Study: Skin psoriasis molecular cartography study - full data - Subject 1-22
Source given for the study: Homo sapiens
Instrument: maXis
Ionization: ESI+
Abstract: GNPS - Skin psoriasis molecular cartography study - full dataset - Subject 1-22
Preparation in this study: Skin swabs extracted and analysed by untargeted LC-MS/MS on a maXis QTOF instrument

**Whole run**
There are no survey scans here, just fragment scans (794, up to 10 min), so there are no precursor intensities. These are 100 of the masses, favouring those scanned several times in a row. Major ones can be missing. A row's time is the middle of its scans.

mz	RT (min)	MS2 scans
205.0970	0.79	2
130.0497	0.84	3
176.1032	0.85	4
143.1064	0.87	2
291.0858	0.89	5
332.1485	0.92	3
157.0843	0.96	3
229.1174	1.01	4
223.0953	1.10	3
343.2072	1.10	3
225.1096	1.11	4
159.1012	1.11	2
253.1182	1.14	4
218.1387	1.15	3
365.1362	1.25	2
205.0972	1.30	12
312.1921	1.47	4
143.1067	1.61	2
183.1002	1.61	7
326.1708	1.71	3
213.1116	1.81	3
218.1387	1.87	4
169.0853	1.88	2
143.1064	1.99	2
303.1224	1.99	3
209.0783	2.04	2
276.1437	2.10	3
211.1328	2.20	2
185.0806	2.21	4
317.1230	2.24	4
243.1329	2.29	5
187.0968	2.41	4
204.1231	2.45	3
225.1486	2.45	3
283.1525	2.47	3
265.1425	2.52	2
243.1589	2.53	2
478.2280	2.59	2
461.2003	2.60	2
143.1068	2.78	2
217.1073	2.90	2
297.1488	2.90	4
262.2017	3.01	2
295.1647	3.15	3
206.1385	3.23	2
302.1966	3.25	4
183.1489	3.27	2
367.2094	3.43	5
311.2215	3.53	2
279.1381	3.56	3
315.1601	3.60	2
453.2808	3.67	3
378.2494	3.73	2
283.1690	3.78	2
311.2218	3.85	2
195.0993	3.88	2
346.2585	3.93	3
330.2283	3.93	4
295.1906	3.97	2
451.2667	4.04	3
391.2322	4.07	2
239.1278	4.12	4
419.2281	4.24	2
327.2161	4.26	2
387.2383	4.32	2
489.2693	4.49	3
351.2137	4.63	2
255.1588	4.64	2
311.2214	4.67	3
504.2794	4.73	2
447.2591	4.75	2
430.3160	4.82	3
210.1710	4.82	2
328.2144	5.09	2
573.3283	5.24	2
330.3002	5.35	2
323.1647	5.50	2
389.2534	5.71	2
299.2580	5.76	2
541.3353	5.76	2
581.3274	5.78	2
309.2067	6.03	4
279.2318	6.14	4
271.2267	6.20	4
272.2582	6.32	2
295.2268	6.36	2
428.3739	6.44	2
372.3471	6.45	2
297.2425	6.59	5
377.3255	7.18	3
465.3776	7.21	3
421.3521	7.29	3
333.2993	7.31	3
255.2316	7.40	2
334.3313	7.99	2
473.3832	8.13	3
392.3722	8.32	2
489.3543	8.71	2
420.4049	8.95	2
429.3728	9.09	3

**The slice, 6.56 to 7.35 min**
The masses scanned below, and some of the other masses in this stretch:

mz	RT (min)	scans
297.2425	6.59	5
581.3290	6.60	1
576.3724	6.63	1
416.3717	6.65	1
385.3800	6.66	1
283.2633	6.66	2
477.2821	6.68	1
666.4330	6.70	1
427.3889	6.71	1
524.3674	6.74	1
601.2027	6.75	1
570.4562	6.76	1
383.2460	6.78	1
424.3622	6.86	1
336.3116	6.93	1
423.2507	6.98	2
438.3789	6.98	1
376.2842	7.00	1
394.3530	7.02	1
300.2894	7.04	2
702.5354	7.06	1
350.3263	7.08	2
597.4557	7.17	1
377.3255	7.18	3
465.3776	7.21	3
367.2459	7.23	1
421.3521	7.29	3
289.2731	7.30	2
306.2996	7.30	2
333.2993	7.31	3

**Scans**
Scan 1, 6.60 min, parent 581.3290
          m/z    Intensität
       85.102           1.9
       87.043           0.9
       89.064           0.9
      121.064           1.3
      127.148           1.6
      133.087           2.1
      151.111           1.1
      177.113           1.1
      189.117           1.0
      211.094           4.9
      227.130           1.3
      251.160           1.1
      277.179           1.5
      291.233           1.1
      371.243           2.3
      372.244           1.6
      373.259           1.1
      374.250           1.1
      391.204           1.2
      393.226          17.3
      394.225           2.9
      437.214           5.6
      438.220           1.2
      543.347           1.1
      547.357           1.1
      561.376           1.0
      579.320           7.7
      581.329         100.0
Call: Tentative composition C29H50NaO10+.
Annotated peaks:
- 85.102: C6H13+
- 87.043: C4H7O2+
- 121.064: C8H9O+
- 127.148: C9H19+
- 133.087: C6H13O3+
- 151.111: C10H15O+
- 177.113: C8H17O4+
- 211.094: C9H16NaO4+
- 251.160: C13H24NaO3+
- 291.233: C19H31O2+
- 373.259: C20H37O6+
- 437.214: C21H34NaO8+
- 581.329: precursor

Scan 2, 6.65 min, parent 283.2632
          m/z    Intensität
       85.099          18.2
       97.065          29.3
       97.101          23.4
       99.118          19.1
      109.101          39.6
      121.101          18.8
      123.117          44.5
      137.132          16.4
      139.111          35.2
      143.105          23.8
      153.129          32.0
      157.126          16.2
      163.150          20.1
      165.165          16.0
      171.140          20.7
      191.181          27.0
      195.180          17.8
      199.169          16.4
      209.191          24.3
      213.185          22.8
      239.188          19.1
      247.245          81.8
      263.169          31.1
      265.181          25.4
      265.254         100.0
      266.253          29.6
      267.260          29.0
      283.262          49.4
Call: Composition C18H35O2+; not identified further. May be an in-source fragment.

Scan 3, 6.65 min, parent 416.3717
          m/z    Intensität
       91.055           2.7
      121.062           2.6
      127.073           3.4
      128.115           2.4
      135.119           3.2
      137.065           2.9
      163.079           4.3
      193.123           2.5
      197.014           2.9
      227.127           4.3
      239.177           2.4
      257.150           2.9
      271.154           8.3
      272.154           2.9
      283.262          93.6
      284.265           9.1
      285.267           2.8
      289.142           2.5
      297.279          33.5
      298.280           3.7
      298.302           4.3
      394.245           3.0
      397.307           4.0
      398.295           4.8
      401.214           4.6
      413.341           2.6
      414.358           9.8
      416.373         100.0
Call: Tentative composition C24H50NO4+. This scan alone may not settle the call.
Annotated peaks:
- 283.262: C18H35O2+
- 297.279: C19H37O2+
- 416.373: precursor

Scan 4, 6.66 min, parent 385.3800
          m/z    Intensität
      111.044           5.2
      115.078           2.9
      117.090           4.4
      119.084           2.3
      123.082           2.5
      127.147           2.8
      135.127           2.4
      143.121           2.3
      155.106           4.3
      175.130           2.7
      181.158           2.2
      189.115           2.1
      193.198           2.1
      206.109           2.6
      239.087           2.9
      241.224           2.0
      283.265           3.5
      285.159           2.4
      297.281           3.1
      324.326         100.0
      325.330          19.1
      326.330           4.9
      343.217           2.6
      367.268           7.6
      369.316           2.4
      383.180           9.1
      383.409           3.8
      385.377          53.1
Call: Tentative composition C23H49N2O2+.
Annotated peaks:
- 111.044: C6H7O2+
- 117.090: C6H13O2+
- 155.106: C9H15O2+
- 324.326: C21H42NO+
- 385.377: precursor
Ranked candidates for C23H48N2O2 [M+H]+:
- 49% N,N-dimethyl-3-(octadecanoylamino)propan-1-amine oxide, CCCCCCCCCCCCCCCCCC(=O)NCCC[N+](C)(C)[O-]
- 51% not listed

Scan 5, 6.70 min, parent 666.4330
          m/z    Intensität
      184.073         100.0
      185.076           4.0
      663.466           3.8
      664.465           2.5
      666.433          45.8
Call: Likely the lipid PC 25:1;O2 (C33H64NO10P, [M+H]+).
Annotated peaks:
- 184.073: C5H15NO4P+
- 666.433: precursor

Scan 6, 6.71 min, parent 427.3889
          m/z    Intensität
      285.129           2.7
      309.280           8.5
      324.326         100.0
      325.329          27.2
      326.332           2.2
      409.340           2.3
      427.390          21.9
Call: [M+H]+ of C25H50N2O3; a weak lead is carboxymethyl-dimethyl-[3-(octadecanoylamino)propyl]azanium, CCCCCCCCCCCCCCCCCC(=O)NCCC[N+](C)(C)CC(=O)[O-] or something close to it.
Annotated peaks:
- 309.280: C20H37O2+
- 324.326: C21H42NO+
- 427.390: precursor
Ranked candidates for C25H50N2O3 [M+H]+:
- 48% carboxymethyl-dimethyl-[3-(octadecanoylamino)propyl]azanium, CCCCCCCCCCCCCCCCCC(=O)NCCC[N+](C)(C)CC(=O)[O-]
- 6% CC(C)CCCCCCCCCCCCCCC(=O)NCCC[N+](C)(C)CC(=O)[O-]
- 46% not listed

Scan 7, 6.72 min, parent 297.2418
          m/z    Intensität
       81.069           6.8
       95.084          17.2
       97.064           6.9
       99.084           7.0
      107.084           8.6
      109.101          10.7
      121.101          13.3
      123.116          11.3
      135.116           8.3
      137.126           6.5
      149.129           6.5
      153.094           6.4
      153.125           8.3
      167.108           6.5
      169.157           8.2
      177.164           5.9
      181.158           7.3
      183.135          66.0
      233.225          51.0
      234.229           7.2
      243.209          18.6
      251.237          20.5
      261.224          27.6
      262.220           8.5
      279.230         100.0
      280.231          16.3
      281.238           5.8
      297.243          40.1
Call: Ion C18H33O3+, likely [M+H]+ of C18H32O3; structure open.
Annotated peaks:
- 81.069: C6H9+
- 97.064: C6H9O+
- 109.101: C8H13+
- 121.101: C9H13+
- 123.116: C9H15+
- 135.116: C10H15+
- 167.108: C10H15O2+
- 177.164: C13H21+
- 181.158: C12H21O+
- 233.225: C17H29+
- 243.209: C18H27+
- 251.237: C17H31O+
- 279.230: C18H31O2+
- 297.243: precursor

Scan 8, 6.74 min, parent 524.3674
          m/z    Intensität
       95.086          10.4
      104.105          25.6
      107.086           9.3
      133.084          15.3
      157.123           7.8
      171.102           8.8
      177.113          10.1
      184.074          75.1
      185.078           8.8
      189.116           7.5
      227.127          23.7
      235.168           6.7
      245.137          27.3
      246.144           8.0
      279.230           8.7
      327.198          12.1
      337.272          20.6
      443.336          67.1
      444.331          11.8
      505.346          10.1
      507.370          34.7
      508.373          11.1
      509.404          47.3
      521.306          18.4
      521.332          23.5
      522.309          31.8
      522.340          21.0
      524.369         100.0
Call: Low-mass fragments fit 157.123 C9H17O2+, 107.086 C8H11+, 95.086 C7H11+.

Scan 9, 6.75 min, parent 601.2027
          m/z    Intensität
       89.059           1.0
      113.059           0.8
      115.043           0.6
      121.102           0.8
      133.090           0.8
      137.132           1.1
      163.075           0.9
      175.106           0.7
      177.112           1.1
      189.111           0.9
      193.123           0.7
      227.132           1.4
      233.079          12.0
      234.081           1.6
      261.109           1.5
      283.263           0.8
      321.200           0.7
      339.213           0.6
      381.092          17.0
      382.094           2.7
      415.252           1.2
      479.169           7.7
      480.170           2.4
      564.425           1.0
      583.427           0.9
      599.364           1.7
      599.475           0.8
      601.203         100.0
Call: Low-mass fragments fit 137.132 C10H17+, 89.059 C4H9O2+.

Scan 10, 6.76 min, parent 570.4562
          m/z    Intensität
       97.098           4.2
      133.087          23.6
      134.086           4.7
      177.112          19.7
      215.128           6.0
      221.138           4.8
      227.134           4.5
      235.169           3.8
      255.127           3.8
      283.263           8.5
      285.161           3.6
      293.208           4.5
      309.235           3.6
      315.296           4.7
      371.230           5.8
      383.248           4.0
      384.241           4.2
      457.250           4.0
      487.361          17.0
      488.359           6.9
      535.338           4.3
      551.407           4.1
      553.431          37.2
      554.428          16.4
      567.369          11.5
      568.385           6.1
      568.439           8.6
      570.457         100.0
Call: Tentative composition C29H64NO9+.
Annotated peaks:
- 133.087: C6H13O3+
- 177.112: C8H17O4+
- 215.128: C11H19O4+
- 221.138: C10H21O5+
- 235.169: C15H23O2+
- 283.263: C18H35O2+
- 553.431: C29H61O9+
- 554.428: C28H60NO9+
- 570.457: precursor
Ranked candidates for C29H60O9 [M+NH4]+:
- 9% CCCCCCCCCCCCCOCCOCCOCCOCCOCCOCCOCCOCCO
- 5% CC(C)CCCCCCCCCCOCCOCCOCCOCCOCCOCCOCCOCCO
- 86% not listed

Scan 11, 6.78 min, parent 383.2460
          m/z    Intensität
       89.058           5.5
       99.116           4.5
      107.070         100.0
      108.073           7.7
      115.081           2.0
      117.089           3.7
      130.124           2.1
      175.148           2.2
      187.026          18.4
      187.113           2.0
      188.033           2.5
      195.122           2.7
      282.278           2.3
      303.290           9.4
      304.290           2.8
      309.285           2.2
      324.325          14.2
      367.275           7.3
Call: [M+H]+ of C18H38O6S; a weak lead is 2-(2-tetradecoxyethoxy)ethyl hydrogen sulfate, CCCCCCCCCCCCCCOCCOCCOS(=O)(=O)O or something close to it. Likely class: Organic sulfuric acids and derivatives. This scan alone may not settle the call.
Annotated peaks:
- 99.116: C7H15+
- 107.070: C4H11O3+
- 187.026: C4H11O6S+
- 303.290: C18H39O3+

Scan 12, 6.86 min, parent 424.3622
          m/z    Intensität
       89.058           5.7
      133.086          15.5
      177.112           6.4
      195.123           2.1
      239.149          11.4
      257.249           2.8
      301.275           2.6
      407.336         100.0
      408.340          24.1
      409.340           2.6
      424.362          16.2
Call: [M+NH4]+ of C22H46O6; probably Laureth-5, CCCCCCCCCCCCOCCOCCOCCOCCOCCO or a near isomer. Likely class: Organooxygen compounds.
Annotated peaks:
- 239.149: C10H23O6+
- 407.336: C22H47O6+
- 424.362: precursor

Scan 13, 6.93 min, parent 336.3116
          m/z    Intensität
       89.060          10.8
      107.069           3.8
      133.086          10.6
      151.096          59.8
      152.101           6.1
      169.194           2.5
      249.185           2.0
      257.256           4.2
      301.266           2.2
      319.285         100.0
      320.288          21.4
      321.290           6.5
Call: [M+NH4]+ of C18H38O4; probably Triethylene Glycol Monododecyl Ether, CCCCCCCCCCCCOCCOCCOCCO or a near isomer. Likely class: Organooxygen compounds.
Annotated peaks:
- 151.096: C6H15O4+
- 319.285: C18H39O4+

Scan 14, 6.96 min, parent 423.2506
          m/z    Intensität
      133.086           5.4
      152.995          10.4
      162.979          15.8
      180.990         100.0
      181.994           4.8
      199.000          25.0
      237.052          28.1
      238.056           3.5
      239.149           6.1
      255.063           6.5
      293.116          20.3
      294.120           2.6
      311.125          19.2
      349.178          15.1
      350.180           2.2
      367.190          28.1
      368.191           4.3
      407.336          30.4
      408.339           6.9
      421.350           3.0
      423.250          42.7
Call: [M+H]+ of C20H39O7P, probably dibutyl 2-dibutoxyphosphorylbutanedioate, CCCCOC(=O)CC(C(=O)OCCCC)P(=O)(OCCCC)OCCCC.
Annotated peaks:
- 133.086: C6H13O3+
- 152.995: C3H6O5P+
- 162.979: C4H4O5P+
- 180.990: C4H6O6P+
- 199.000: C4H8O7P+
- 237.052: C8H14O6P+
- 255.063: C8H16O7P+
- 293.116: C12H22O6P+
- 311.125: C12H24O7P+
- 349.178: C16H30O6P+
- 367.190: C16H32O7P+
- 423.250: precursor
Ranked candidates for C20H39O7P [M+H]+:
- 75% dibutyl 2-dibutoxyphosphorylbutanedioate, CCCCOC(=O)CC(C(=O)OCCCC)P(=O)(OCCCC)OCCCC
- 25% not listed

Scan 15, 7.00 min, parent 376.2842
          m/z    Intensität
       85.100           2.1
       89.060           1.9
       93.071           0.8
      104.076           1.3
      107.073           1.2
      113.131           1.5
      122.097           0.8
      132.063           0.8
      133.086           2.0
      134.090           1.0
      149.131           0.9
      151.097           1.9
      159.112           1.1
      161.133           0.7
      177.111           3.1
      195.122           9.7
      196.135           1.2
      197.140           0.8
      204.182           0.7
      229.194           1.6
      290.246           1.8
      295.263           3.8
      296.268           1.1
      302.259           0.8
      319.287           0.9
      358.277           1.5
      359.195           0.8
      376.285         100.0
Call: Tentative composition C23H38NO3+.

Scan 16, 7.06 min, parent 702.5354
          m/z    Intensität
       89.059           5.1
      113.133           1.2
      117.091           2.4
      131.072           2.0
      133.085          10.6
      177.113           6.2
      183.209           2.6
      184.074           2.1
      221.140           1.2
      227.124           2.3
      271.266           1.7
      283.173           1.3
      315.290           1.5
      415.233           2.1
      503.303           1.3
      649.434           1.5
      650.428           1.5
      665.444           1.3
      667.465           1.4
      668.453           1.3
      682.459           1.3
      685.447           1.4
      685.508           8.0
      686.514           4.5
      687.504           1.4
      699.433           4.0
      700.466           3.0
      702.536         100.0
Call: Tentative composition C35H76NO12+. Likely class: Organooxygen compounds.
Annotated peaks:
- 89.059: C4H9O2+
- 113.133: C8H17+
- 117.091: C6H13O2+
- 133.085: C6H13O3+
- 177.113: C8H17O4+
- 183.209: C13H27+
- 221.140: C13H19NO2+•
- 283.173: C12H27O7+
- 315.290: C19H39O3+
- 503.303: C22H47O12+
- 685.508: C35H73O12+
- 702.536: precursor

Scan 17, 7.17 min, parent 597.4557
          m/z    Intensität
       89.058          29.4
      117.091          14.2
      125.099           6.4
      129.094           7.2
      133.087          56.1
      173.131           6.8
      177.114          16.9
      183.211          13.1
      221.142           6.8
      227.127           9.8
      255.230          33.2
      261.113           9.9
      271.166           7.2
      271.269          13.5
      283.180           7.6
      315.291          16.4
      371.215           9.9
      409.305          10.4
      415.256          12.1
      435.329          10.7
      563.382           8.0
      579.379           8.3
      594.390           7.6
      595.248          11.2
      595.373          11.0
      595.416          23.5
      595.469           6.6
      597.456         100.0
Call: Tentative composition C31H65O10+.

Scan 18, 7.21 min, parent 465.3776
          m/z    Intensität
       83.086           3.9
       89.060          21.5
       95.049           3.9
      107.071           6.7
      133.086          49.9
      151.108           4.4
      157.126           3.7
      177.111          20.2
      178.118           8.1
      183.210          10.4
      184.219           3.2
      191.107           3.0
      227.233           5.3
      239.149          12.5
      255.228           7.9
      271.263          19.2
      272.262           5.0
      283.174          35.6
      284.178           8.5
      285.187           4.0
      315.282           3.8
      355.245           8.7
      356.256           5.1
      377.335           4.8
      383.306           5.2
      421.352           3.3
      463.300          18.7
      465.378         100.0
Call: Ion C25H53O7+, likely [M+H]+ of C25H52O7; structure open. Likely class: Organooxygen compounds.
Annotated peaks:
- 83.086: C6H11+
- 95.049: C6H7O+
- 107.071: C4H11O3+
- 183.210: C13H27+
- 191.107: C12H15O2+
- 239.149: C10H23O6+
- 271.263: C17H35O2+
- 283.174: C12H27O7+
- 421.352: C23H49O6+
- 465.378: precursor
Ranked candidates for C25H52O7 [M+H]+:
- 37% CCCCCCCCCCCCCOCCOCCOCCOCCOCCOCCO
- 8% CCCCCCCCC(CCCC)OCCOCCOCCOCCOCCOCCO
- 6% CCCCCCCC(CCCCC)OCCOCCOCCOCCOCCOCCO
- 5% CC(C)CCCCCCCCCCOCCOCCOCCOCCOCCOCCO
- 5% CCCCCCC(CCCCC)COCCOCCOCCOCCOCCOCCO
- 39% not listed

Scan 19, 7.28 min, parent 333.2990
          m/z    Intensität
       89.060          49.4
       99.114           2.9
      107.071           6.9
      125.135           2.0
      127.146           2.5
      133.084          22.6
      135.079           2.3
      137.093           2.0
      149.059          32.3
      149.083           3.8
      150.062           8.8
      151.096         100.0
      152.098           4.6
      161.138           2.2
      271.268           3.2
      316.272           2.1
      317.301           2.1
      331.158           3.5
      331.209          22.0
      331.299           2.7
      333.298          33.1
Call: Ion C19H41O4+, likely [M+H]+ of C19H40O4; structure open. This scan alone may not settle the call.
Annotated peaks:
- 107.071: C4H11O3+
- 151.096: C6H15O4+
- 333.298: precursor
Ranked candidates for C19H40O4 [M+H]+:
- 31% 2-[2-(2-tridecoxyethoxy)ethoxy]ethanol, CCCCCCCCCCCCCOCCOCCOCCO
- 69% not listed

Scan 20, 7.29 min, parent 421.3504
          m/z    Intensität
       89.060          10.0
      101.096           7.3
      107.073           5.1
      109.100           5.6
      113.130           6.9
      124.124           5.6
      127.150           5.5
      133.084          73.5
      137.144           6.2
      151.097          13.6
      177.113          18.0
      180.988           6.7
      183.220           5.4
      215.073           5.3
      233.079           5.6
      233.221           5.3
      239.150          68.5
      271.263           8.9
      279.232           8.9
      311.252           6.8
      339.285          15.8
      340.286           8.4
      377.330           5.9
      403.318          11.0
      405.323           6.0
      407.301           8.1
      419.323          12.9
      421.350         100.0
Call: Ion C23H49O6+, likely [M+H]+ of C23H48O6; structure open.

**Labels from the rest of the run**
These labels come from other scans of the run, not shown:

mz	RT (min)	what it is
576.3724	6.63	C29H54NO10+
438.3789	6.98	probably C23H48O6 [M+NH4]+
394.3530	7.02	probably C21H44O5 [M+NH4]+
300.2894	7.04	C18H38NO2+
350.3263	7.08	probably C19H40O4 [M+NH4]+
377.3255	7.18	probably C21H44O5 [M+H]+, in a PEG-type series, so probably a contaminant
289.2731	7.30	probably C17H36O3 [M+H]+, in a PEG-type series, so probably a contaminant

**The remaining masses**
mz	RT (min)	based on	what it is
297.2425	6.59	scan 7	probably C18H32O3 [M+H]+
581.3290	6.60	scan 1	tentatively C29H50NaO10+
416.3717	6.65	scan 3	tentatively C24H50NO4+
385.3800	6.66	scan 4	tentatively C23H49N2O2+
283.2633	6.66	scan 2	probably C18H35O2+
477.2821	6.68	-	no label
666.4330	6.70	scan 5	likely PC 25:1;O2, C33H64NO10P [M+H]+
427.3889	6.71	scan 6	tentatively carboxymethyl-dimethyl-[3-(octadecanoylamino)propyl]azanium or an isomer, C25H50N2O3 [M+H]+, usually a lab contaminant
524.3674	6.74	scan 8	no label
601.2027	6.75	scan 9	no label
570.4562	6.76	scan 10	tentatively C29H64NO9+
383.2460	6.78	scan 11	tentatively 2-(2-tetradecoxyethoxy)ethyl hydrogen sulfate or an isomer, C18H38O6S [M+H]+, usually a lab contaminant
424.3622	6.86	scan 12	likely Laureth-5 or an isomer, C22H46O6 [M+NH4]+, usually a lab contaminant
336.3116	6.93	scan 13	likely Triethylene Glycol Monododecyl Ether or an isomer, C18H38O4 [M+NH4]+, usually a lab contaminant
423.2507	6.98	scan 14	likely dibutyl 2-dibutoxyphosphorylbutanedioate, C20H39O7P [M+H]+, usually a lab contaminant
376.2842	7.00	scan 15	tentatively C23H38NO3+
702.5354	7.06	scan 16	tentatively C35H76NO12+
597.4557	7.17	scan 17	tentatively C31H65O10+
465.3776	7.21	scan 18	probably C25H52O7 [M+H]+, in a PEG-type series, so probably a contaminant
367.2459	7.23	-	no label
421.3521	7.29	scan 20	probably C23H48O6 [M+H]+, in a PEG-type series, so probably a contaminant
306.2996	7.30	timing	probably [M+NH4]+ of the molecule that gives 289.2731 (C17H36O3), in a PEG-type series, so probably a contaminant
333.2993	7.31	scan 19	probably C19H40O4 [M+H]+, in a PEG-type series, so probably a contaminant

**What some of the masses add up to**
- At 7.30 min, 2 masses probably come from one molecule, C17H36O3, in a PEG-type series, so probably a contaminant: 289.2731 [M+H]+ and 306.2996 [M+NH4]+.